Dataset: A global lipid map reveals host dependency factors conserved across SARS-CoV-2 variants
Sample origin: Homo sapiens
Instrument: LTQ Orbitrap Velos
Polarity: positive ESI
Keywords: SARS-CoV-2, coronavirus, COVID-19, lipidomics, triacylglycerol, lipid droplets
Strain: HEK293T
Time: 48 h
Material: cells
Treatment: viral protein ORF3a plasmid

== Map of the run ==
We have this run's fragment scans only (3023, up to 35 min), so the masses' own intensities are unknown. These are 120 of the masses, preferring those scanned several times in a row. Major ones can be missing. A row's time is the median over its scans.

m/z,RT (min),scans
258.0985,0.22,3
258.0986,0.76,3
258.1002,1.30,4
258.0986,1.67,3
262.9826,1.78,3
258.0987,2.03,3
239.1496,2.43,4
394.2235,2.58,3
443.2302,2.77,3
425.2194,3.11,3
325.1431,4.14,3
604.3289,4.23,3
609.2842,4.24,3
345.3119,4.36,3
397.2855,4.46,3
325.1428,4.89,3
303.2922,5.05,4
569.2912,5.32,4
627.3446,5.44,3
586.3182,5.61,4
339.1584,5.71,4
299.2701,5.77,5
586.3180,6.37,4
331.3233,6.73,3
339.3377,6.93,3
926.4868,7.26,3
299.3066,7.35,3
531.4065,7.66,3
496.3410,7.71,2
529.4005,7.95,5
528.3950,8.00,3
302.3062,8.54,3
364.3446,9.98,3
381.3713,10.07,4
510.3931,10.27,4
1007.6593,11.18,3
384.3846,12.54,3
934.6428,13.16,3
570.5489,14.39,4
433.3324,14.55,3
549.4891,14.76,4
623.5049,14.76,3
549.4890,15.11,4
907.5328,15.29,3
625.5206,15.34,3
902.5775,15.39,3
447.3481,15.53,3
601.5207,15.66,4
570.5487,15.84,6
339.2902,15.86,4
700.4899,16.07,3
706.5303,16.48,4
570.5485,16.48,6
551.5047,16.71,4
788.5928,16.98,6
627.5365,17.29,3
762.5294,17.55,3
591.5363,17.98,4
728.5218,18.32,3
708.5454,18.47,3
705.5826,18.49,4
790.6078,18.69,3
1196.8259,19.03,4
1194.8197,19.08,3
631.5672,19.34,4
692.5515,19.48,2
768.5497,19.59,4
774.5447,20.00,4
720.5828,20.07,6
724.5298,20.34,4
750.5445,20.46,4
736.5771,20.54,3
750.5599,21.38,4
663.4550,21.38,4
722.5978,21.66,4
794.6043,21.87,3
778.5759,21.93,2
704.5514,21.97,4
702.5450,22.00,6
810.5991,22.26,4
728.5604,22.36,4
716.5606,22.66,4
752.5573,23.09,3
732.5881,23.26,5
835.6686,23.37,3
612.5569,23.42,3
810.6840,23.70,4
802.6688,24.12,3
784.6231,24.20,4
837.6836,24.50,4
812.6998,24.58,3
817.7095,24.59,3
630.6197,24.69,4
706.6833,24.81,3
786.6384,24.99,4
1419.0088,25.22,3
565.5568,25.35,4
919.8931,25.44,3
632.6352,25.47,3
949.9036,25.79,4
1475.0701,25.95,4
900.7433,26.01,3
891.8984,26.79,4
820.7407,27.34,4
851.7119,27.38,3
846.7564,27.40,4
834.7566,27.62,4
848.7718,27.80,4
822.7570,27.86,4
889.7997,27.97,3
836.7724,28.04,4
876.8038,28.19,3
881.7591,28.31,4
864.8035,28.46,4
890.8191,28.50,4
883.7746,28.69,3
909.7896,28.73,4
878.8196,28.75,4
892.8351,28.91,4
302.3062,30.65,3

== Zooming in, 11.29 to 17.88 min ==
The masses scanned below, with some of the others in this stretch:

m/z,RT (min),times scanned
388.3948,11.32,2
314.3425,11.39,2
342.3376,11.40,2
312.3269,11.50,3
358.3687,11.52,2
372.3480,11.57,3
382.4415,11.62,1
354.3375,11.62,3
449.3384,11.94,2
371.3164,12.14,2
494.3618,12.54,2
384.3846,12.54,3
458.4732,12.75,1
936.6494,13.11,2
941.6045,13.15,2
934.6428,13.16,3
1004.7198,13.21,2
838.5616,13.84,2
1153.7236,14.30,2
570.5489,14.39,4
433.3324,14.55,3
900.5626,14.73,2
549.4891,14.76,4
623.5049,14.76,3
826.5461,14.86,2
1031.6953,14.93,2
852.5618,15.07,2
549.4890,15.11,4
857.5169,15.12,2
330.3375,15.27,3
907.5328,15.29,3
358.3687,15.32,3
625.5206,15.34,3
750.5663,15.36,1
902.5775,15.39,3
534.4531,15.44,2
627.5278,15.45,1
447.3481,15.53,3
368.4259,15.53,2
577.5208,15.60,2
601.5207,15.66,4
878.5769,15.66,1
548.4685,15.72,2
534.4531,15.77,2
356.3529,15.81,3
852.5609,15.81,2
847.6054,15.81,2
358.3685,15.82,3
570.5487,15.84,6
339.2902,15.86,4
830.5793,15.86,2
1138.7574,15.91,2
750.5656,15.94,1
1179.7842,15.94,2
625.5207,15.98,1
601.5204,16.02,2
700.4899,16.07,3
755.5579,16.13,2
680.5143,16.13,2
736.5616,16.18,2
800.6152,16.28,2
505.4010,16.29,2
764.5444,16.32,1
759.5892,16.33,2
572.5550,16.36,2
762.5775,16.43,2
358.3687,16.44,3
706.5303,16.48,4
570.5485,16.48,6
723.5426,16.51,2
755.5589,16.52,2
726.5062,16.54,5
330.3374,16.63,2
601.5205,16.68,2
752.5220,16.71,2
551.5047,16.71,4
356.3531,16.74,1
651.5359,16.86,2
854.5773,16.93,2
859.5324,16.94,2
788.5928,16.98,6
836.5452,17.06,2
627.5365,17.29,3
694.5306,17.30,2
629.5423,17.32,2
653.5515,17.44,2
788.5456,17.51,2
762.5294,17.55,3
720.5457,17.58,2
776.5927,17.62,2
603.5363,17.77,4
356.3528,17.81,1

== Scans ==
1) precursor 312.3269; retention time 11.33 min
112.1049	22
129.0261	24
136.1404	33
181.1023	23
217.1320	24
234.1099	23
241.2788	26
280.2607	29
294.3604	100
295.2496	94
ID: Ion formula probably C20H42NO+. This scan alone may not settle the call. Much of the strong signal is not assigned to this ion.

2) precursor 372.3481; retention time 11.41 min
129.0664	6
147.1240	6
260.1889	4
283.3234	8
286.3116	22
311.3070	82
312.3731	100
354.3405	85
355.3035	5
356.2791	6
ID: Ion formula probably C22H46NO3+. Much of the strong signal is not assigned to this ion.

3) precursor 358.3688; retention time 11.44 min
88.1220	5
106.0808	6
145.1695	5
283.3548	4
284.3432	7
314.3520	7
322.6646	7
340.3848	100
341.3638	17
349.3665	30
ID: Ion formula probably C22H48NO2+. Much of the strong signal is not assigned to this ion.

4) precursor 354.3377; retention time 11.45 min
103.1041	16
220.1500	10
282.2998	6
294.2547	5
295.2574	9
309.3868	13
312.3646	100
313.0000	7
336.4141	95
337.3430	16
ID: Ion formula probably C22H44NO2+. This scan alone may not settle the call. Much of the strong signal is not assigned to this ion.

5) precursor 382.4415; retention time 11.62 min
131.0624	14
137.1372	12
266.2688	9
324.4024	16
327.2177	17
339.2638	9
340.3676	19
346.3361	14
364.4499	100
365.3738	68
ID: Ion formula probably C26H56N+. Much of the strong signal is not assigned to this ion.

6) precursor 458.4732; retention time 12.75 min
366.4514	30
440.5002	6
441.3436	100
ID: Ion formula probably C32H60N+. This scan alone may not settle the call. Much of the strong signal is not assigned to this ion.

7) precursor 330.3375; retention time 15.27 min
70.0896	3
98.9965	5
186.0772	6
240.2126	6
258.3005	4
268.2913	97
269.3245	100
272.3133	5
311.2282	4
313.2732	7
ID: Ion formula probably C20H44NO2+. Much of the strong signal is not assigned to this ion.

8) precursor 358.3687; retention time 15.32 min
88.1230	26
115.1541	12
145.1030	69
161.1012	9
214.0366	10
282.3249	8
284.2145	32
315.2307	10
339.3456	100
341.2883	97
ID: Ion formula probably C22H48NO2+.

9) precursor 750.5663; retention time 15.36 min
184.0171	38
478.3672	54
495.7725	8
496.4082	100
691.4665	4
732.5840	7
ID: Ion formula probably C40H81NO9P+. This scan alone may not settle the call.

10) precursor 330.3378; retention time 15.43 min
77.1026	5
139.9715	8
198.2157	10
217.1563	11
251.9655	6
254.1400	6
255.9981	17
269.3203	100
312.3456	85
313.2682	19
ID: Ion formula probably C20H44NO2+. This scan alone may not settle the call. Much of the strong signal is not assigned to this ion.

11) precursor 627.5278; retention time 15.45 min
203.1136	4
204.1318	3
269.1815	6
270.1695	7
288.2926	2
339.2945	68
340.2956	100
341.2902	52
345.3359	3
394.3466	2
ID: Ion formula probably C41H69O4+. What was isolated is the M+2 isotope of that ion.

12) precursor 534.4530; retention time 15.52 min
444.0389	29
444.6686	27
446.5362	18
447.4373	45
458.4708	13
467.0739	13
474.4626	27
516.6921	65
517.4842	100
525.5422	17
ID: Ion formula probably C33H60NO4+. Much of the strong signal is not assigned to this ion.

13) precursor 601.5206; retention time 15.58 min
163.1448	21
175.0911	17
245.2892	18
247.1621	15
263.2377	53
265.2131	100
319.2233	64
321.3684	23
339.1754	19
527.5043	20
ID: Ion formula probably C39H69O4+. Much of the strong signal is not assigned to this ion.

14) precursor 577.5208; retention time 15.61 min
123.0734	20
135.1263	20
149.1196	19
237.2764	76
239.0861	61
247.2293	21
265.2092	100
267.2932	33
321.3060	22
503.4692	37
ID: Ion formula C37H69O4+; adduct and structure open. This scan alone may not settle the call. Much of the strong signal is not assigned to this ion.

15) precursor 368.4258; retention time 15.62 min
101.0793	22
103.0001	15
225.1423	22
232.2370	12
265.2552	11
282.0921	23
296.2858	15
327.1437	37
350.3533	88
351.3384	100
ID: Ion formula probably C25H54N+. Much of the strong signal is not assigned to this ion.

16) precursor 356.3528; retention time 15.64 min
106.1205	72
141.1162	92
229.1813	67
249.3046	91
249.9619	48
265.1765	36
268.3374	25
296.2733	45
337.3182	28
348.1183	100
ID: Ion formula probably C22H46NO2+.

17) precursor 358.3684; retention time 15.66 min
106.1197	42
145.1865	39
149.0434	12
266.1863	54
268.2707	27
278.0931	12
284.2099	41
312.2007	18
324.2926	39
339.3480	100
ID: Ion formula probably C22H48NO2+.

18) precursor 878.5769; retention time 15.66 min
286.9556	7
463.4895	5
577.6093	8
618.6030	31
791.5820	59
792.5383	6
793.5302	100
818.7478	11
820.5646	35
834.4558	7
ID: Ion formula probably C45H85NO13P+. This scan alone may not settle the call.
Fragment ions:
793.5302 = C44H76NO9P+•
792.5383 = C41H79NO11P+ loss of C4H6O2
791.5820 = C43H84O10P+ loss of C2HNO3
463.4895 = C32H63O+

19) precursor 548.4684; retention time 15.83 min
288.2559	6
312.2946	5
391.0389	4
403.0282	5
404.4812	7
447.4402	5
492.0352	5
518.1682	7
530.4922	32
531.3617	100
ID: Ion formula probably C34H62NO4+. This scan alone may not settle the call. Much of the strong signal is not assigned to this ion.

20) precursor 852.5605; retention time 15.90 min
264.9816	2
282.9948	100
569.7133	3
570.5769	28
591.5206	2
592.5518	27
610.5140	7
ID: Ion formula probably C43H83NO13P+. This scan alone may not settle the call.

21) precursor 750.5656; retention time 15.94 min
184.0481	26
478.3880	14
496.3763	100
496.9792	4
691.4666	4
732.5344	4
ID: A weak lead: PC 32:0;O, C40H80NO9P, [M+H]+. This scan alone may not settle the call.
Fragment ions:
496.3763 = C25H55NO6P+

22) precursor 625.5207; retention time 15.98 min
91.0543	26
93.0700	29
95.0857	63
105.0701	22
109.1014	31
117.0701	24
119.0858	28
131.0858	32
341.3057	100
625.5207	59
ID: Ion formula probably C41H69O4+.
Fragment ions:
625.5207 = C41H69O4+ (precursor)
341.3057 = C21H41O3+
131.0858 = C10H11+
119.0858 = C9H11+
117.0701 = C9H9+
109.1014 = C8H13+
105.0701 = C8H9+
95.0857 = C7H11+
93.0700 = C7H9+
91.0543 = C7H7+

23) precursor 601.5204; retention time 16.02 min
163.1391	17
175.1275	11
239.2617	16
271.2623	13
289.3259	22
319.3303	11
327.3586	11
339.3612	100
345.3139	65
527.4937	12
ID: Ion formula C39H69O4+; adduct and structure open. This scan alone may not settle the call.

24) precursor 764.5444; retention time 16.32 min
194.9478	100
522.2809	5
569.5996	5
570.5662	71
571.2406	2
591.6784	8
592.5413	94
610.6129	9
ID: Ion formula probably C40H79NO10P+. This scan alone may not settle the call.

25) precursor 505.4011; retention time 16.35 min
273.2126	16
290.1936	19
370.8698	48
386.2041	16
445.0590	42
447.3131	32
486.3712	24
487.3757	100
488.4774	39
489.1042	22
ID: Ion formula probably C30H53N2O4+. This scan alone may not settle the call. Much of the strong signal is not assigned to this ion.

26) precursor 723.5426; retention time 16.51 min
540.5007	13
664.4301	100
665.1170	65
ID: Ion formula C39H77N2NaO6P+; adduct and structure open. This scan alone may not settle the call. Much of the strong signal is not assigned to this ion.

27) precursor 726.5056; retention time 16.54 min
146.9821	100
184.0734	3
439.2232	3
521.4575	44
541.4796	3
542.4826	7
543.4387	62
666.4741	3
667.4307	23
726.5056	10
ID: C38H74NNaO8P+; most likely C38H74NO8P as [M+Na]+. No structure assigned.
Fragment ions:
726.5056 = C38H74NNaO8P+ (precursor)
667.4307 = C35H65NaO8P+ loss of C3H9N
543.4387 = C33H60NaO4+
521.4575 = C33H61O4+
146.9821 = C2H5NaO4P+

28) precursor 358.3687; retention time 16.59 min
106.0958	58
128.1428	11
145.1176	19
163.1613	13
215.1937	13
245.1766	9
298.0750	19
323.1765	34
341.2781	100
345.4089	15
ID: Ion formula probably C22H48NO2+.

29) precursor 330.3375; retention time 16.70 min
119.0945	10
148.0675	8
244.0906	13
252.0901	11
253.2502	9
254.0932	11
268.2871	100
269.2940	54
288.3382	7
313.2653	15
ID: Ion formula probably C20H44NO2+. Much of the strong signal is not assigned to this ion.

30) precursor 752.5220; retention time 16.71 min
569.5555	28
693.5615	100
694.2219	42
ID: Ion formula C40H76NNaO8P+; adduct and structure open. This scan alone may not settle the call. Much of the strong signal is not assigned to this ion.

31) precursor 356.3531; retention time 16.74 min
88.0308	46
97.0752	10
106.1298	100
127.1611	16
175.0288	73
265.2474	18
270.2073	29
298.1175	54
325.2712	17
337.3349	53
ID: Ion formula C22H46NO2+; adduct and structure open.

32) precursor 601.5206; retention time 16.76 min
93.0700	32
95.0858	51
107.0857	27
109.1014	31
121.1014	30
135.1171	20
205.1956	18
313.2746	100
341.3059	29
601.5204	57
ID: Ion formula probably C39H69O4+.
Fragment ions:
601.5204 = C39H69O4+ (precursor)
341.3059 = C21H41O3+
313.2746 = C19H37O3+
205.1956 = C15H25+
135.1171 = C10H15+
121.1014 = C9H13+
109.1014 = C8H13+
107.0857 = C8H11+
95.0858 = C7H11+
93.0700 = C7H9+

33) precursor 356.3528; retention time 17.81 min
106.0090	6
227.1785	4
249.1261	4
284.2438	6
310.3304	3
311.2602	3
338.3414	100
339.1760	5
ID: Ion formula C22H46NO2+; adduct and structure open.

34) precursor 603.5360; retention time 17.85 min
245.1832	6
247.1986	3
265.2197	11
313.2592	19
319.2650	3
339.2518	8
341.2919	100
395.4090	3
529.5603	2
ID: Ion formula probably C39H71O4+. This scan alone may not settle the call. Much of the strong signal is not assigned to this ion.

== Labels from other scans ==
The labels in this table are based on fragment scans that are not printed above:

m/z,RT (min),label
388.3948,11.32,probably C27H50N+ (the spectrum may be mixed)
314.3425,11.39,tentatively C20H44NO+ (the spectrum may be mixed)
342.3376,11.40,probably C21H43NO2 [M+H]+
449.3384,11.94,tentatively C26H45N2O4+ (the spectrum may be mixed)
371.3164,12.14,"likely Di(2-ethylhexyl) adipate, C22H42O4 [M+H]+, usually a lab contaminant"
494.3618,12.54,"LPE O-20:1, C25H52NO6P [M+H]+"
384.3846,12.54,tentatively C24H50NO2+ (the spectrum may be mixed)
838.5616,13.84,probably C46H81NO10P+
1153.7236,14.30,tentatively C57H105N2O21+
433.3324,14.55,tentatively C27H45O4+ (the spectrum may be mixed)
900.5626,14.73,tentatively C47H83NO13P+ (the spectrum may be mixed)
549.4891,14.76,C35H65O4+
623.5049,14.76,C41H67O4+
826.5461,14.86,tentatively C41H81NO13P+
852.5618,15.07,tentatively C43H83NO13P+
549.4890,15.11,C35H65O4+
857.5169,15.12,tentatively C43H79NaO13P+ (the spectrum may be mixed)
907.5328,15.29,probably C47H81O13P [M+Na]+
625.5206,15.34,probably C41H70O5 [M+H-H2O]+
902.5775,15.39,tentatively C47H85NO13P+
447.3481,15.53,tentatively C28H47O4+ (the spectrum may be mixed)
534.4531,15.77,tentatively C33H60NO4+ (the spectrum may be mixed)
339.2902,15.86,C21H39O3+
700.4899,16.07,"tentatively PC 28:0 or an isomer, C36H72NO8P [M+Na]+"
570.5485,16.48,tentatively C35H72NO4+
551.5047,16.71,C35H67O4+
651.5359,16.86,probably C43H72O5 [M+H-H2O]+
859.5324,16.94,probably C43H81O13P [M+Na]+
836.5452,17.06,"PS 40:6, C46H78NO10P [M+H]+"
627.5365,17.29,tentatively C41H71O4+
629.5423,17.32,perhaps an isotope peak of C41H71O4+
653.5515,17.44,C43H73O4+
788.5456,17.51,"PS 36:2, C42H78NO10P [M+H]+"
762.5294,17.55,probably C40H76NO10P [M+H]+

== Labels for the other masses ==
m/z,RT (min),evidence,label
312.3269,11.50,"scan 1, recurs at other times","tentatively C20H42NO+ (the spectrum may be mixed) (perhaps background, or a peak's tail)"
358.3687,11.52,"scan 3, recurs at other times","tentatively C22H48NO2+ (the spectrum may be mixed) (perhaps background, or a peak's tail)"
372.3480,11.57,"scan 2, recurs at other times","tentatively C22H46NO3+ (the spectrum may be mixed) (perhaps background, or a peak's tail)"
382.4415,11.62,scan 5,tentatively C26H56N+ (the spectrum may be mixed)
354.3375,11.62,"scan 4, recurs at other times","tentatively C22H44NO2+ (the spectrum may be mixed) (perhaps background, or a peak's tail)"
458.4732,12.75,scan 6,tentatively C32H60N+ (the spectrum may be mixed)
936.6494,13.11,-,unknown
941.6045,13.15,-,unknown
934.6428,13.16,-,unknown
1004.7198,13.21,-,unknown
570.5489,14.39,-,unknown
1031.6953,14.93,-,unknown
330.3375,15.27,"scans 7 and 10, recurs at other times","tentatively C20H44NO2+ (the spectrum may be mixed) (perhaps background, or a peak's tail)"
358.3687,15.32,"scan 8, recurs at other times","tentatively C22H48NO2+ (perhaps background, or a peak's tail)"
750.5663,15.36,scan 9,tentatively C40H81NO9P+
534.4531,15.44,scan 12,tentatively C33H60NO4+ (the spectrum may be mixed)
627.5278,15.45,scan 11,perhaps an isotope peak of C41H69O4+
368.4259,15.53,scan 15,tentatively C25H54N+ (the spectrum may be mixed)
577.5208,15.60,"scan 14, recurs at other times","probably C37H69O4+ (the spectrum may be mixed) (perhaps background, or a peak's tail)"
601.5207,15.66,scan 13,tentatively C39H69O4+ (the spectrum may be mixed)
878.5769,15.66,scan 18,tentatively C45H85NO13P+
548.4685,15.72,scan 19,tentatively C34H62NO4+ (the spectrum may be mixed)
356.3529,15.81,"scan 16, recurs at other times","tentatively C22H46NO2+ (perhaps background, or a peak's tail)"
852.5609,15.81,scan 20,tentatively C43H83NO13P+
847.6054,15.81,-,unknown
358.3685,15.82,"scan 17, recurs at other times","tentatively C22H48NO2+ (perhaps background, or a peak's tail)"
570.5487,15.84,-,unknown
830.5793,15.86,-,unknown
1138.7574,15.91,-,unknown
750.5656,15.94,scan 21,"tentatively PC 32:0;O, C40H80NO9P [M+H]+"
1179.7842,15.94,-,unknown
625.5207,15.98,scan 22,tentatively C41H69O4+
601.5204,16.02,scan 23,probably C39H69O4+
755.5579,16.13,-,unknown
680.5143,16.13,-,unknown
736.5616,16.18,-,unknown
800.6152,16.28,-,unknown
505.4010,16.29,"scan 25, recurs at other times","tentatively C30H53N2O4+ (the spectrum may be mixed) (perhaps background, or a peak's tail)"
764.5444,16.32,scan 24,tentatively C40H79NO10P+
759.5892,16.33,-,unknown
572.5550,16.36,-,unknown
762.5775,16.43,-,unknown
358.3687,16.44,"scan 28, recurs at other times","tentatively C22H48NO2+ (perhaps background, or a peak's tail)"
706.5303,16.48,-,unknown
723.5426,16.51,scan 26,probably C39H77N2NaO6P+ (the spectrum may be mixed)
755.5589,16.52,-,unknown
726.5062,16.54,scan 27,probably C38H74NO8P [M+Na]+
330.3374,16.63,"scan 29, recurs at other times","tentatively C20H44NO2+ (the spectrum may be mixed) (perhaps background, or a peak's tail)"
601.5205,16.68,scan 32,tentatively C39H69O4+
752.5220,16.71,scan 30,probably C40H76NNaO8P+ (the spectrum may be mixed)
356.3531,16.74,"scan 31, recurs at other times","probably C22H46NO2+ (perhaps background, or a peak's tail)"
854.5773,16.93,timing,probably [M+NH4]+ of the molecule that gives 859.5324 (C43H81O13P)
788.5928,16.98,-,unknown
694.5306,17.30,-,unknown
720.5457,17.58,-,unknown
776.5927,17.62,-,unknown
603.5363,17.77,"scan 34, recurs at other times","tentatively C39H71O4+ (the spectrum may be mixed) (perhaps background, or a peak's tail)"
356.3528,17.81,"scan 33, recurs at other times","probably C22H46NO2+ (perhaps background, or a peak's tail)"

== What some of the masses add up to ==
- At 16.94 min, 2 masses probably come from one molecule, C43H81O13P: 859.5324 [M+Na]+ and 854.5773 [M+NH4]+.